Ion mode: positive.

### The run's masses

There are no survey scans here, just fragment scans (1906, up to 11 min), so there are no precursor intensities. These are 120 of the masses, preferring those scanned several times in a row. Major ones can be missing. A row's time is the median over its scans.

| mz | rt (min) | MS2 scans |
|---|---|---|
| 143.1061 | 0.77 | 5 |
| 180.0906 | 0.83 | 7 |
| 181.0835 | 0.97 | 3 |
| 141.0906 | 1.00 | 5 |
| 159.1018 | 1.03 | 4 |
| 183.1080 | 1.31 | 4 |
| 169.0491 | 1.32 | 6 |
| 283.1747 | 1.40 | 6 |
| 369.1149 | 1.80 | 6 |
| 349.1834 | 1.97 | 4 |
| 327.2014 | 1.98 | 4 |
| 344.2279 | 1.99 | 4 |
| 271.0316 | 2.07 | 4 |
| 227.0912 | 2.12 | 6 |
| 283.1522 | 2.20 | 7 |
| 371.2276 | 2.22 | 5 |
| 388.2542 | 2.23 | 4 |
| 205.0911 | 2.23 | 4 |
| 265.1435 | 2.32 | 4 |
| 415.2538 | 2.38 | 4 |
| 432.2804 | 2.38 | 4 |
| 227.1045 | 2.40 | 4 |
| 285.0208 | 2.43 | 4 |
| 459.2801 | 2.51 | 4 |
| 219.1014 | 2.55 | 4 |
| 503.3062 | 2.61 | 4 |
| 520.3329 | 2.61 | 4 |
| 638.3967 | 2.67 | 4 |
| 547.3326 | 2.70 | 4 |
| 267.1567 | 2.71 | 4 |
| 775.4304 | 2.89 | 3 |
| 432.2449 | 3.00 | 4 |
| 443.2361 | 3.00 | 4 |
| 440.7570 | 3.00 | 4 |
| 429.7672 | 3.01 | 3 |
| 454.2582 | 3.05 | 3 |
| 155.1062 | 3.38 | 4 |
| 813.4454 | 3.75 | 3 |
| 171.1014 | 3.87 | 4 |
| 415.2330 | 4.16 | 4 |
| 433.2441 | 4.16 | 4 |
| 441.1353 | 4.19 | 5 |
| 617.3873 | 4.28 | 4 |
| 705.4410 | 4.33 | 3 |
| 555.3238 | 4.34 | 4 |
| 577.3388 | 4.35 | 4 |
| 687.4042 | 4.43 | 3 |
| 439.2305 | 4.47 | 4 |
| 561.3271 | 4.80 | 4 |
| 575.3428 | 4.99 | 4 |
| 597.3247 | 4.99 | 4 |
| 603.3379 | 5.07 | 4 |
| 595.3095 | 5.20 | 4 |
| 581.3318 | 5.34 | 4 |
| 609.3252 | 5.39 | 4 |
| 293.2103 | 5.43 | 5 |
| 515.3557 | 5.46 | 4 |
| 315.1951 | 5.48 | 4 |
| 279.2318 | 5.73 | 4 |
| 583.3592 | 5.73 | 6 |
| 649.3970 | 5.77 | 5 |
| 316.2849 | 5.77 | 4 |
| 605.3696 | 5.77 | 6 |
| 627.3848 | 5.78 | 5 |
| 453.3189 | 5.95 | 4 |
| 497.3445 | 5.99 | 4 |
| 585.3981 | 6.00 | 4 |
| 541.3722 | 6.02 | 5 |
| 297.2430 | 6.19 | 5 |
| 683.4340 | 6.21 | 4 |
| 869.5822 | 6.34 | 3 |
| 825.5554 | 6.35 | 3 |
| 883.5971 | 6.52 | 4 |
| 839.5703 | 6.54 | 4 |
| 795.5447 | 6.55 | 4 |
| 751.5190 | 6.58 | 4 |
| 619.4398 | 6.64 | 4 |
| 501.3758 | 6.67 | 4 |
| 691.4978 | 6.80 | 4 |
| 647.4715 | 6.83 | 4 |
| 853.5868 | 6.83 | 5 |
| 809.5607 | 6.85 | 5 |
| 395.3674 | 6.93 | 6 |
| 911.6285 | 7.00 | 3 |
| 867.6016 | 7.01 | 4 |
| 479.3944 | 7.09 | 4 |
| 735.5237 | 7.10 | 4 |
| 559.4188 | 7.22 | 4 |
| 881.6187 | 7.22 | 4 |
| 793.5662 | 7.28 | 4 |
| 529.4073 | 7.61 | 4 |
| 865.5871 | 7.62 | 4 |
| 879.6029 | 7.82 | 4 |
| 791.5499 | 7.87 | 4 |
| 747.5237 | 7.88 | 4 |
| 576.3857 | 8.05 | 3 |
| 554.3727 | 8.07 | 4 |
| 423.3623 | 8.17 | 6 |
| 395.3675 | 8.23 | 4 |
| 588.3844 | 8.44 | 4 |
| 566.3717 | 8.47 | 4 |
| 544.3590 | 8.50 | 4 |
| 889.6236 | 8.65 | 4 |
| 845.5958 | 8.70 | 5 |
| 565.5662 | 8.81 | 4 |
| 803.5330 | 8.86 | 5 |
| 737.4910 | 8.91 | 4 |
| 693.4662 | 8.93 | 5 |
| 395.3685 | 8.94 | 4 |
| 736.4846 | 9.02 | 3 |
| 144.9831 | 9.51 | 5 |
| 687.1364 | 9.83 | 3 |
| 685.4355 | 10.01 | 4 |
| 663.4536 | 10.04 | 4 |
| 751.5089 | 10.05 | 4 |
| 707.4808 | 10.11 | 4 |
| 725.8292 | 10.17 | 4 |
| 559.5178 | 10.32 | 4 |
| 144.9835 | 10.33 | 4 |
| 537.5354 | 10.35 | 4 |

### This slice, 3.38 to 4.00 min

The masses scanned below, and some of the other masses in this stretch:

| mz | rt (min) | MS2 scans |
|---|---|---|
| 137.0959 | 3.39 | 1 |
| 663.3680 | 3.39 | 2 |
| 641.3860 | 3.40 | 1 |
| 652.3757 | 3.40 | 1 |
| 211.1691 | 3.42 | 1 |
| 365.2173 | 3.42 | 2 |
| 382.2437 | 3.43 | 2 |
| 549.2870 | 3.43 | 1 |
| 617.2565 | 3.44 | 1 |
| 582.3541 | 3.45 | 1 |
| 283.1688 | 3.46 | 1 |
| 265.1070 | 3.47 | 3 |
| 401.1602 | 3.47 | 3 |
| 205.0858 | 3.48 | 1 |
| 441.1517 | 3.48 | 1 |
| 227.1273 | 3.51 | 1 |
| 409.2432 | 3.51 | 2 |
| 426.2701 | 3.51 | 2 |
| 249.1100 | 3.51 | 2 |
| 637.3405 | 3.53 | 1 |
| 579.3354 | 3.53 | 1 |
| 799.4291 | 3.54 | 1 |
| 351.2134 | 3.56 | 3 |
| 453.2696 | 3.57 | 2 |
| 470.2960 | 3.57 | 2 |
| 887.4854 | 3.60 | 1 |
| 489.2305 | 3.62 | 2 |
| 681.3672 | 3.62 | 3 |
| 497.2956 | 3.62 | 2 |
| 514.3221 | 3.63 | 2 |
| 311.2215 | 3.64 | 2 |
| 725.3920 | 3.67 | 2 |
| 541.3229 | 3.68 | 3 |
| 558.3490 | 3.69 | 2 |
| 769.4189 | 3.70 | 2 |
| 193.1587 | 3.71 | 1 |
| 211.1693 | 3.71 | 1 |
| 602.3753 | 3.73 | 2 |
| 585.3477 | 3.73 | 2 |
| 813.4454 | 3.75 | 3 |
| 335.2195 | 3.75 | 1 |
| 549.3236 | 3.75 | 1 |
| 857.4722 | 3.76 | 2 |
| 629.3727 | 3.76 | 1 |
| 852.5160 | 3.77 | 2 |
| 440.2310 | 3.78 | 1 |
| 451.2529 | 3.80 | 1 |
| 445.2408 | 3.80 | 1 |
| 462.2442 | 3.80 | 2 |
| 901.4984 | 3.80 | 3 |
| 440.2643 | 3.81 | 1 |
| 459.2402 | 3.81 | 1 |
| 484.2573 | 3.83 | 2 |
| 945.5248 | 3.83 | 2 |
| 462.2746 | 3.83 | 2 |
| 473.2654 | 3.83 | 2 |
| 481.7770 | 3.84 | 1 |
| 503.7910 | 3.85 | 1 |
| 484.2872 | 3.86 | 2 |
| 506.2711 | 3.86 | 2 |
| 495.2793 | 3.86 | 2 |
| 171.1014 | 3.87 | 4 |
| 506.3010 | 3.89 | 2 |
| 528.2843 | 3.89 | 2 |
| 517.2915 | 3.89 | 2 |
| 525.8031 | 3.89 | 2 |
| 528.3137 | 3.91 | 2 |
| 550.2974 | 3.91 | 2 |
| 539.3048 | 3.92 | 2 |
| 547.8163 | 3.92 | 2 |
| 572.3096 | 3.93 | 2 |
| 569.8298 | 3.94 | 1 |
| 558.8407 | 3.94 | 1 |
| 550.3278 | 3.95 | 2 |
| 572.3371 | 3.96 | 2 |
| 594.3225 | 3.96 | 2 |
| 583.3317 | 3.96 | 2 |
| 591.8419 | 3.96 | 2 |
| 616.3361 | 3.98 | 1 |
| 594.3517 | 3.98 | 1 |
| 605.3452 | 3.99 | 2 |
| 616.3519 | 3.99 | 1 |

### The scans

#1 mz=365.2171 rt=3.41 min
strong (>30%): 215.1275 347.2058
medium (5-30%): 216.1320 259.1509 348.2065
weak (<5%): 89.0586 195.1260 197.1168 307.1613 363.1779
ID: Ion formula probably C17H33O8+. Another ion of the same compound would help confirm this. (p = 0.73).
Fragment ions: 347.2058 C17H31O7+ loss of H2O | 215.1275 C11H19O4+ loss of C6H14O4 | 197.1168 C11H17O3+

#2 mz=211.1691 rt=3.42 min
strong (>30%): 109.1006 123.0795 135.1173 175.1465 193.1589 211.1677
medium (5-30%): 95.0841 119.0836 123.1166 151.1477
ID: Ion C13H23O2+, likely [M+H]+ of C13H22O2; structure open. This scan alone may not settle the call. (p = 0.78).
Fragment ions: 211.1677 C13H23O2+ (precursor) | 193.1589 C13H21O+ loss of H2O | 151.1477 C11H19+ loss of C2H4O2 | 135.1173 C10H15+ loss of C3H8O2 | 123.1166 C9H15+ loss of C4H8O2 | 123.0795 C8H11O+ loss of C5H12O | 109.1006 C8H13+ loss of C5H10O2

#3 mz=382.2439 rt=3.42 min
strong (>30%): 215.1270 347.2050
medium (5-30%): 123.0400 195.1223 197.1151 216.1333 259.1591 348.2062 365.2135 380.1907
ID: Ion formula probably C17H36NO8+. Another ion of the same compound would help confirm this. Some main peaks are unassigned, so the spectrum may be mixed.

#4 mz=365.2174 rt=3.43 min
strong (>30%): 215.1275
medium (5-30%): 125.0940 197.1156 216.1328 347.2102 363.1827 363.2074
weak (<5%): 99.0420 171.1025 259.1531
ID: Ion formula probably C17H33O8+. Another ion of the same compound would help confirm this. (p = 0.51).
Fragment ions: 259.1531 C13H23O5+ loss of C4H10O3 | 215.1275 C11H19O4+ loss of C6H14O4

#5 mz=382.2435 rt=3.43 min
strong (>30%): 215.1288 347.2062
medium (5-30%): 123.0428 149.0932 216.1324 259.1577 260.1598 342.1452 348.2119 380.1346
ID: Composition C17H36NO8+; not identified further. This scan alone may not settle the call.

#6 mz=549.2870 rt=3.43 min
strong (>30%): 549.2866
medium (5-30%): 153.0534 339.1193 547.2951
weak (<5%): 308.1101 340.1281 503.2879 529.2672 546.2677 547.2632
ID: Ion formula probably C24H46NaO12+. Another ion of the same compound would help confirm this.

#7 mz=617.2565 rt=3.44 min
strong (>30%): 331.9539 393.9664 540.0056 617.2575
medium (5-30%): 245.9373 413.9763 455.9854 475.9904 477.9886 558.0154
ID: Ion formula probably C30H42NaO12+. This scan alone may not settle the call. Some main peaks are unassigned, so the spectrum may be mixed.

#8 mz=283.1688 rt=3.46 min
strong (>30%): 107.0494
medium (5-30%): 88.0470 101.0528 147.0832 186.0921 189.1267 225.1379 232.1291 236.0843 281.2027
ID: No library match. Ranked ion formulas (unconfirmed): C19H23O2+ 0.22. Small ions: 107.0494 C7H7O+.

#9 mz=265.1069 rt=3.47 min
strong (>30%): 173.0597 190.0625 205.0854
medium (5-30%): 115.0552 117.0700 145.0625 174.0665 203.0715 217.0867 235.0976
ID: Composition C14H17O5+; not identified further. This scan alone may not settle the call. (p = 0.96).
Fragment ions: 205.0854 C12H13O3+ loss of C2H4O2 | 190.0625 C11H10O3+• | 173.0597 C11H9O2+ loss of C3H8O3 | 117.0700 C9H9+ loss of C5H8O5

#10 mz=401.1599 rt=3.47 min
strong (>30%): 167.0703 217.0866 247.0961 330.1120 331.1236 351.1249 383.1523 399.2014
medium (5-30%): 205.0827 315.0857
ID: Ion formula probably C22H25O7+.

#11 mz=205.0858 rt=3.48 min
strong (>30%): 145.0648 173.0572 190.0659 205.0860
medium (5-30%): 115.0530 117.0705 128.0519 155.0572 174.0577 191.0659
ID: Composition C12H13O3+; not identified further. This scan alone may not settle the call. Some main peaks are unassigned, so the spectrum may be mixed.

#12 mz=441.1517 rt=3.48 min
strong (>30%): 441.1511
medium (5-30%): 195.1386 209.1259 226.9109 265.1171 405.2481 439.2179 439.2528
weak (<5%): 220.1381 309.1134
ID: Ion formula probably C22H26NaO8+. This scan alone may not settle the call.

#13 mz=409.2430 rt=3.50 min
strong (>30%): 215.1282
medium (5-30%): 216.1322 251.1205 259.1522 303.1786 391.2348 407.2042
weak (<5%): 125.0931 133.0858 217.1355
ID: [M+H]+ of C19H36O9; a weak lead is C#CCOCCOCCOCCOCCOCCOCCOCCOCCO or something close to it. This scan alone may not settle the call. (p = 0.51).
Chance of each structure for C19H36O9 [M+H]+: C#CCOCCOCCOCCOCCOCCOCCOCCOCCO 35% | CC(C)=CC(=O)OCCOCCOCCOCCOCCOCCOCCO 5% | not listed 60%
Fragment ions: 303.1786 C15H27O6+ loss of C4H10O3 | 215.1282 C11H19O4+ loss of C8H18O5

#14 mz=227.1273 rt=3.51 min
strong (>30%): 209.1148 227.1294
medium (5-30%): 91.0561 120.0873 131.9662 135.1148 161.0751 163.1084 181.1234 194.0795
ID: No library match. Formula: undetermined.

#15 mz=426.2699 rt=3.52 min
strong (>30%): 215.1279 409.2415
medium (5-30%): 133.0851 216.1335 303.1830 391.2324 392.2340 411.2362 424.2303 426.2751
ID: Elutes with scan 13, and together they fit one molecule, C19H36O9, as [M+H]+ there and [M+NH4]+ here. That would make the ion C19H40NO9+.
Chance of each structure for C19H36O9 [M+NH4]+: O=C(O)CCCCCCCC(=O)OCCOCCOCCOCCOCCO (in silico) 16% | not listed 84%
Fragment ions: 409.2415 C19H37O9+ loss of NH3 | 391.2324 C19H35O8+ loss of H2O + NH3 | 215.1279 C11H19O4+ | 133.0851 C6H13O3+

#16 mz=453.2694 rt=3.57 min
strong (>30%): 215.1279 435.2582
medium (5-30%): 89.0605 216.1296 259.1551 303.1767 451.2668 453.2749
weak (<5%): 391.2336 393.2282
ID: Ion C21H41O10+, likely [M+H]+ of C21H40O10; structure open. This scan alone may not settle the call. (p = 0.79).
Chance of each structure for C21H40O10 [M+H]+: O=C(O)CCCCCCCC(=O)OCCOCCOCCOCCOCCOCCO (in silico) 15% | not listed 85%
Fragment ions: 435.2582 C21H39O9+ loss of H2O | 391.2336 C19H35O8+ loss of C2H6O2 | 215.1279 C11H19O4+ | 89.0605 C4H9O2+

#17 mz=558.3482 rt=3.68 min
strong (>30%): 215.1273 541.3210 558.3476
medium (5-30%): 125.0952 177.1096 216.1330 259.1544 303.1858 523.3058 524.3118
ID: Ion formula probably C25H52NO12+. Another ion of the same compound would help confirm this. (p = 0.86).
Fragment ions: 558.3476 C25H52NO12+ (precursor) | 541.3210 C25H49O12+ loss of NH3 | 259.1544 C13H23O5+ | 215.1273 C11H19O4+ | 125.0952 C8H13O+

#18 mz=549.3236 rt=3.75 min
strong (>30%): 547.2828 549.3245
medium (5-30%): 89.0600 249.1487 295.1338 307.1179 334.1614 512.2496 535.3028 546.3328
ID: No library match. Formula: undetermined. Small ions: 89.0600 C4H9O2+.

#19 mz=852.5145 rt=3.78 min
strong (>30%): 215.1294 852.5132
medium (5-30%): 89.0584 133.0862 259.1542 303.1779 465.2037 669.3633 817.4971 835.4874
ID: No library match. Formula: undetermined. Losses from the precursor: NH3 to 835.4874. Small ions: 133.0862 C6H13O3+.

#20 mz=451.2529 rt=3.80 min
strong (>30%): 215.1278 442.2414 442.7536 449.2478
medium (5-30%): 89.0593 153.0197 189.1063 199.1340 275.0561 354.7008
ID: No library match. Formula: undetermined. Small ions: 89.0593 C4H9O2+.

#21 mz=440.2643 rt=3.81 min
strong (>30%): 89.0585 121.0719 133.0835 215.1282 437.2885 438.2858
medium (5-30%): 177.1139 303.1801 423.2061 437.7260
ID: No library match. Formula: undetermined.

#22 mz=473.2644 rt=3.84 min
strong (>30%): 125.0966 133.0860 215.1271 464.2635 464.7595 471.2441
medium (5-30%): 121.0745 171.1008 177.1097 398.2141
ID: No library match. Formula: undetermined. Small ions: 133.0860 C6H13O3+.

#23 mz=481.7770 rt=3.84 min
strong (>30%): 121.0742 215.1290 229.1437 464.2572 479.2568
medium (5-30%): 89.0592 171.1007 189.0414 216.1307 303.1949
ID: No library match. Formula: undetermined. Small ions: 89.0592 C4H9O2+.

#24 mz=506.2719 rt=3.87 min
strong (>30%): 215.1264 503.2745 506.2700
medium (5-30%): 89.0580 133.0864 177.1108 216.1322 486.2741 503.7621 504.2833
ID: Ion formula probably C25H41NNaO8+. Another ion of the same compound would help confirm this.

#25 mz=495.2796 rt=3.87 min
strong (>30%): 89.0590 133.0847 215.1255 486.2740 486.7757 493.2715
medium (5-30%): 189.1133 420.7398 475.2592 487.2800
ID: Ion formula probably C23H43O11+. This scan alone may not settle the call. Some main peaks are unassigned, so the spectrum may be mixed.

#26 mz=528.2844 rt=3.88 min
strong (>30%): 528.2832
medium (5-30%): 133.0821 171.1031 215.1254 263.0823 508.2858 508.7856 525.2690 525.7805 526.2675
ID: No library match. Formula: undetermined.

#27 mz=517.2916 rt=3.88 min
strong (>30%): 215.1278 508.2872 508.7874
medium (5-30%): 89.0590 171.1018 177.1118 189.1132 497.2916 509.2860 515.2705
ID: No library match. Formula: undetermined. Small ions: 171.1018 C9H15O3+, 89.0590 C4H9O2+.

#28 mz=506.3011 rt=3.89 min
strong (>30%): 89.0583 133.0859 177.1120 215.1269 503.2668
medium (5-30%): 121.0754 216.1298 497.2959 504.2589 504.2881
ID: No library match. Formula: undetermined. Small ions: 133.0859 C6H13O3+, 121.0754 C7H9N2+.

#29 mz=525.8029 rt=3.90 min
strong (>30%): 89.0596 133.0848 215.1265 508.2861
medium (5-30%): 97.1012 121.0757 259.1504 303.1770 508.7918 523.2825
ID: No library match. Formula: undetermined. Small ions: 121.0757 C7H9N2+, 97.1012 C7H13+, 89.0596 C4H9O2+.

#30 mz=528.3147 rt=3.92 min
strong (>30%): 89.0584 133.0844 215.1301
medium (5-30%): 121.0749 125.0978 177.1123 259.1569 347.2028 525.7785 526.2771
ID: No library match. Formula: undetermined.

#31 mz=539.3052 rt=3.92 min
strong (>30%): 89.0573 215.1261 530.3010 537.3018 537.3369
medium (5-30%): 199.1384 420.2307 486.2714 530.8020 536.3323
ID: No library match. Formula: undetermined.

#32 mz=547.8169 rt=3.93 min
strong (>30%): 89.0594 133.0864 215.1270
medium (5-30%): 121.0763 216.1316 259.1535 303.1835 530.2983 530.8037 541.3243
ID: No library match. Formula: undetermined. Small ions: 133.0864 C6H13O3+, 121.0763 C7H9N2+, 89.0594 C4H9O2+.

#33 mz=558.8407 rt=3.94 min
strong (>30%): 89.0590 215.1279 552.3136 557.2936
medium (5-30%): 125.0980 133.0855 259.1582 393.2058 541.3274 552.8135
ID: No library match. Formula: undetermined. Small ions: 133.0855 C6H13O3+, 89.0590 C4H9O2+.

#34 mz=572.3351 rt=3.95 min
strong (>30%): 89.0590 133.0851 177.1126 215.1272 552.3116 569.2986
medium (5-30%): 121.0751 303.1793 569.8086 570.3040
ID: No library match. Formula: undetermined. Small ions: 121.0751 C7H9N2+, 89.0590 C4H9O2+.

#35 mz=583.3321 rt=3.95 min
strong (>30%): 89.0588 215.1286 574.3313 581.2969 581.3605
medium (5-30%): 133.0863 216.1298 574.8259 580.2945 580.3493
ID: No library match. Formula: undetermined. Small ions: 133.0863 C6H13O3+, 89.0588 C4H9O2+.

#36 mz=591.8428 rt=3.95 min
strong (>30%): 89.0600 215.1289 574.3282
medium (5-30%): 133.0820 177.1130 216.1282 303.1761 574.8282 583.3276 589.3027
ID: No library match. Formula: undetermined. Small ions: 89.0600 C4H9O2+.

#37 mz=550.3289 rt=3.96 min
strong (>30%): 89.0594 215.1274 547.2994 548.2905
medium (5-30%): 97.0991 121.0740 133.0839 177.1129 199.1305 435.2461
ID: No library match. Formula: undetermined. Small ions: 89.0594 C4H9O2+.

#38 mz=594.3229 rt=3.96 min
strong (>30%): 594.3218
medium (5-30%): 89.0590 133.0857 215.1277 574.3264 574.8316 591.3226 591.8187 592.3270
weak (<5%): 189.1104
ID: Ion formula probably C24H49N3NaO12+. Another ion of the same compound would help confirm this.

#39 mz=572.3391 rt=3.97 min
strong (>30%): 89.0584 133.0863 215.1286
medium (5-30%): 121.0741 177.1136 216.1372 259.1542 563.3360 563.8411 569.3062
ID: Ion formula probably C24H50N3O12+. This scan alone may not settle the call.

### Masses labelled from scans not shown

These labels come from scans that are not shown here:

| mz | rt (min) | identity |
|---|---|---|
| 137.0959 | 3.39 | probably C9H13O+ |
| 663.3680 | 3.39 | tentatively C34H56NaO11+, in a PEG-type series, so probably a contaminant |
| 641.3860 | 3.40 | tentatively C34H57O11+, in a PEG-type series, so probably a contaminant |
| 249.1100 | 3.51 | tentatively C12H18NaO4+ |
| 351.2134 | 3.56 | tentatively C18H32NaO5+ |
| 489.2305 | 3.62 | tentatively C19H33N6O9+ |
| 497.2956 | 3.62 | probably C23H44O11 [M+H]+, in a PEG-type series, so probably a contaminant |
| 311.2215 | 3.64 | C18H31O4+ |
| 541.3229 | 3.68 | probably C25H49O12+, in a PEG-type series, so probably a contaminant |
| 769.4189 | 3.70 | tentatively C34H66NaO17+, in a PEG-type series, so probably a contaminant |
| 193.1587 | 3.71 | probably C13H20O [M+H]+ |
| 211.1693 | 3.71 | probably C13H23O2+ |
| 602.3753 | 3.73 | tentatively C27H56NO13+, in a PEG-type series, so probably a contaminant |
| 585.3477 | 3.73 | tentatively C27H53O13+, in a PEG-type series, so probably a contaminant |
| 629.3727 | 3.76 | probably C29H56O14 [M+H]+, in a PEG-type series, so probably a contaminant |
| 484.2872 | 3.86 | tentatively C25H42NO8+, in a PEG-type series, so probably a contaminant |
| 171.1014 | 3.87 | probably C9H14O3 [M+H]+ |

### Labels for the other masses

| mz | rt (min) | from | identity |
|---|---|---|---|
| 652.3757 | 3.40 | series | likely an ethoxylated polymer, in a series 44.026 Da apart in neutral mass |
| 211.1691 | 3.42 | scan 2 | probably C13H22O2 [M+H]+ |
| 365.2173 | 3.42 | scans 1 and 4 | tentatively C17H33O8+, in a PEG-type series, so probably a contaminant |
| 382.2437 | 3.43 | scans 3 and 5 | tentatively C17H36NO8+ (the spectrum may be mixed), in a PEG-type series, so probably a contaminant |
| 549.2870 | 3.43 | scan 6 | tentatively C24H46NaO12+ |
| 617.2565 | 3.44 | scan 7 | tentatively C30H42NaO12+ (the spectrum may be mixed) |
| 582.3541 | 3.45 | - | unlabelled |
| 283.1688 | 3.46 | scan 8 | unlabelled |
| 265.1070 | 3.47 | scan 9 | probably C14H17O5+ |
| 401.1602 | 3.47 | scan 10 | tentatively C22H25O7+ |
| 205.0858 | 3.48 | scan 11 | probably C12H13O3+ (the spectrum may be mixed) |
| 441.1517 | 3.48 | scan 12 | tentatively C22H26NaO8+ |
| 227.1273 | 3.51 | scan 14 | unlabelled |
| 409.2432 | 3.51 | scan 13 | tentatively C#CCOCCOCCOCCOCCOCCOCCOCCOCCO or an isomer, C19H36O9 [M+H]+, usually a lab contaminant |
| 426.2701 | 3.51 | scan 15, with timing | probably [M+NH4]+ of the molecule that gives 409.2432 (tentatively C#CCOCCOCCOCCOCCOCCOCCOCCOCCO or an isomer), usually a lab contaminant |
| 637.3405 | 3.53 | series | likely an ethoxylated polymer, in a series 44.026 Da apart in neutral mass |
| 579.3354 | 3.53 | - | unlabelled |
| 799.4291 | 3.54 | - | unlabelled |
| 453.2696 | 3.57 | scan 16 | probably C21H40O10 [M+H]+, in a PEG-type series, so probably a contaminant |
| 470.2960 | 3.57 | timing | probably [M+NH4]+ of the molecule that gives 453.2696 (C21H40O10), in a PEG-type series, so probably a contaminant |
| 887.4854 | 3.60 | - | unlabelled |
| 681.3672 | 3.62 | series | likely an ethoxylated polymer, in a series 44.026 Da apart in neutral mass |
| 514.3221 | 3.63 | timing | probably [M+NH4]+ of the molecule that gives 497.2956 (C23H44O11), in a PEG-type series, so probably a contaminant |
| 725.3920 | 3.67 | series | likely an ethoxylated polymer, in a series 44.026 Da apart in neutral mass |
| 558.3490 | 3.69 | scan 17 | tentatively C25H52NO12+, in a PEG-type series, so probably a contaminant |
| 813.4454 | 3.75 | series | likely an ethoxylated polymer, in a series 44.026 Da apart in neutral mass |
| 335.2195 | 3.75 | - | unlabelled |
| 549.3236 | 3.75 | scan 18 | unlabelled |
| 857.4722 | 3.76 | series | likely an ethoxylated polymer, in a series 44.026 Da apart in neutral mass |
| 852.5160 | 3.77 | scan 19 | unlabelled |
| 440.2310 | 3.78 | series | likely an ethoxylated polymer, in a series 44.026 Da apart in neutral mass |
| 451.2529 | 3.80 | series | likely an ethoxylated polymer, in a series 44.026 Da apart in neutral mass |
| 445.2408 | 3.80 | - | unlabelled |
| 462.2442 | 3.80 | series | likely an ethoxylated polymer, in a series 44.026 Da apart in neutral mass |
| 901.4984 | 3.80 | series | likely an ethoxylated polymer, in a series 44.026 Da apart in neutral mass |
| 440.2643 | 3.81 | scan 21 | unlabelled |
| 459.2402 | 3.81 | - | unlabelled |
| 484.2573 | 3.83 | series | likely an ethoxylated polymer, in a series 44.026 Da apart in neutral mass |
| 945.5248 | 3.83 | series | likely an ethoxylated polymer, in a series 44.026 Da apart in neutral mass |
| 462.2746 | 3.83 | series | likely an ethoxylated polymer, in a series 44.026 Da apart in neutral mass |
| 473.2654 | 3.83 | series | likely an ethoxylated polymer, in a series 44.026 Da apart in neutral mass |
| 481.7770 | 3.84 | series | likely an ethoxylated polymer, in a series 44.026 Da apart in neutral mass |
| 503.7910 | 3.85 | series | likely an ethoxylated polymer, in a series 44.026 Da apart in neutral mass |
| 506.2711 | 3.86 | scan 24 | tentatively C25H41NNaO8+, in a PEG-type series, so probably a contaminant |
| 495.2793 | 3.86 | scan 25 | tentatively C23H43O11+ (the spectrum may be mixed), in a PEG-type series, so probably a contaminant |
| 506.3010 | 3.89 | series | likely an ethoxylated polymer, in a series 44.026 Da apart in neutral mass |
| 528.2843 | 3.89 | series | likely an ethoxylated polymer, in a series 44.026 Da apart in neutral mass |
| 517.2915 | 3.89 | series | likely an ethoxylated polymer, in a series 44.026 Da apart in neutral mass |
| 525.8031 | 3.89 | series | likely an ethoxylated polymer, in a series 44.026 Da apart in neutral mass |
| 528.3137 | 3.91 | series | likely an ethoxylated polymer, in a series 44.026 Da apart in neutral mass |
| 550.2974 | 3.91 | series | likely an ethoxylated polymer, in a series 44.026 Da apart in neutral mass |
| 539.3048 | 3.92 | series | likely an ethoxylated polymer, in a series 44.026 Da apart in neutral mass |
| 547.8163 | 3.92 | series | likely an ethoxylated polymer, in a series 44.026 Da apart in neutral mass |
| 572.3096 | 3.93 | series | likely an ethoxylated polymer, in a series 44.026 Da apart in neutral mass |
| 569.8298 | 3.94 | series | likely an ethoxylated polymer, in a series 44.026 Da apart in neutral mass |
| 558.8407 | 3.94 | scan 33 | unlabelled |
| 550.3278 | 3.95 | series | likely an ethoxylated polymer, in a series 44.026 Da apart in neutral mass |
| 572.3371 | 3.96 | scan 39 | tentatively C24H50N3O12+ |
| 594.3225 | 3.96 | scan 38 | tentatively C24H49N3NaO12+ |
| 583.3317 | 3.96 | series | likely an ethoxylated polymer, in a series 44.026 Da apart in neutral mass |
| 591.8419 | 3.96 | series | likely an ethoxylated polymer, in a series 44.026 Da apart in neutral mass |
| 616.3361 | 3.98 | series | likely an ethoxylated polymer, in a series 44.026 Da apart in neutral mass |
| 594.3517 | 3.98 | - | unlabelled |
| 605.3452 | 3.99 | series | likely an ethoxylated polymer, in a series 44.026 Da apart in neutral mass |
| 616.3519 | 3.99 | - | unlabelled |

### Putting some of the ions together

- At 3.51 min, 2 masses probably come from one molecule, tentatively C#CCOCCOCCOCCOCCOCCOCCOCCOCCO or an isomer (C19H36O9), usually a lab contaminant: 409.2432 [M+H]+ and 426.2701 [M+NH4]+.
- At 3.57 min, 2 masses probably come from one molecule, C21H40O10, in a PEG-type series, so probably a contaminant: 453.2696 [M+H]+ and 470.2960 [M+NH4]+.
- At 3.62 min, 2 masses probably come from one molecule, C23H44O11, in a PEG-type series, so probably a contaminant: 497.2956 [M+H]+ and 514.3221 [M+NH4]+.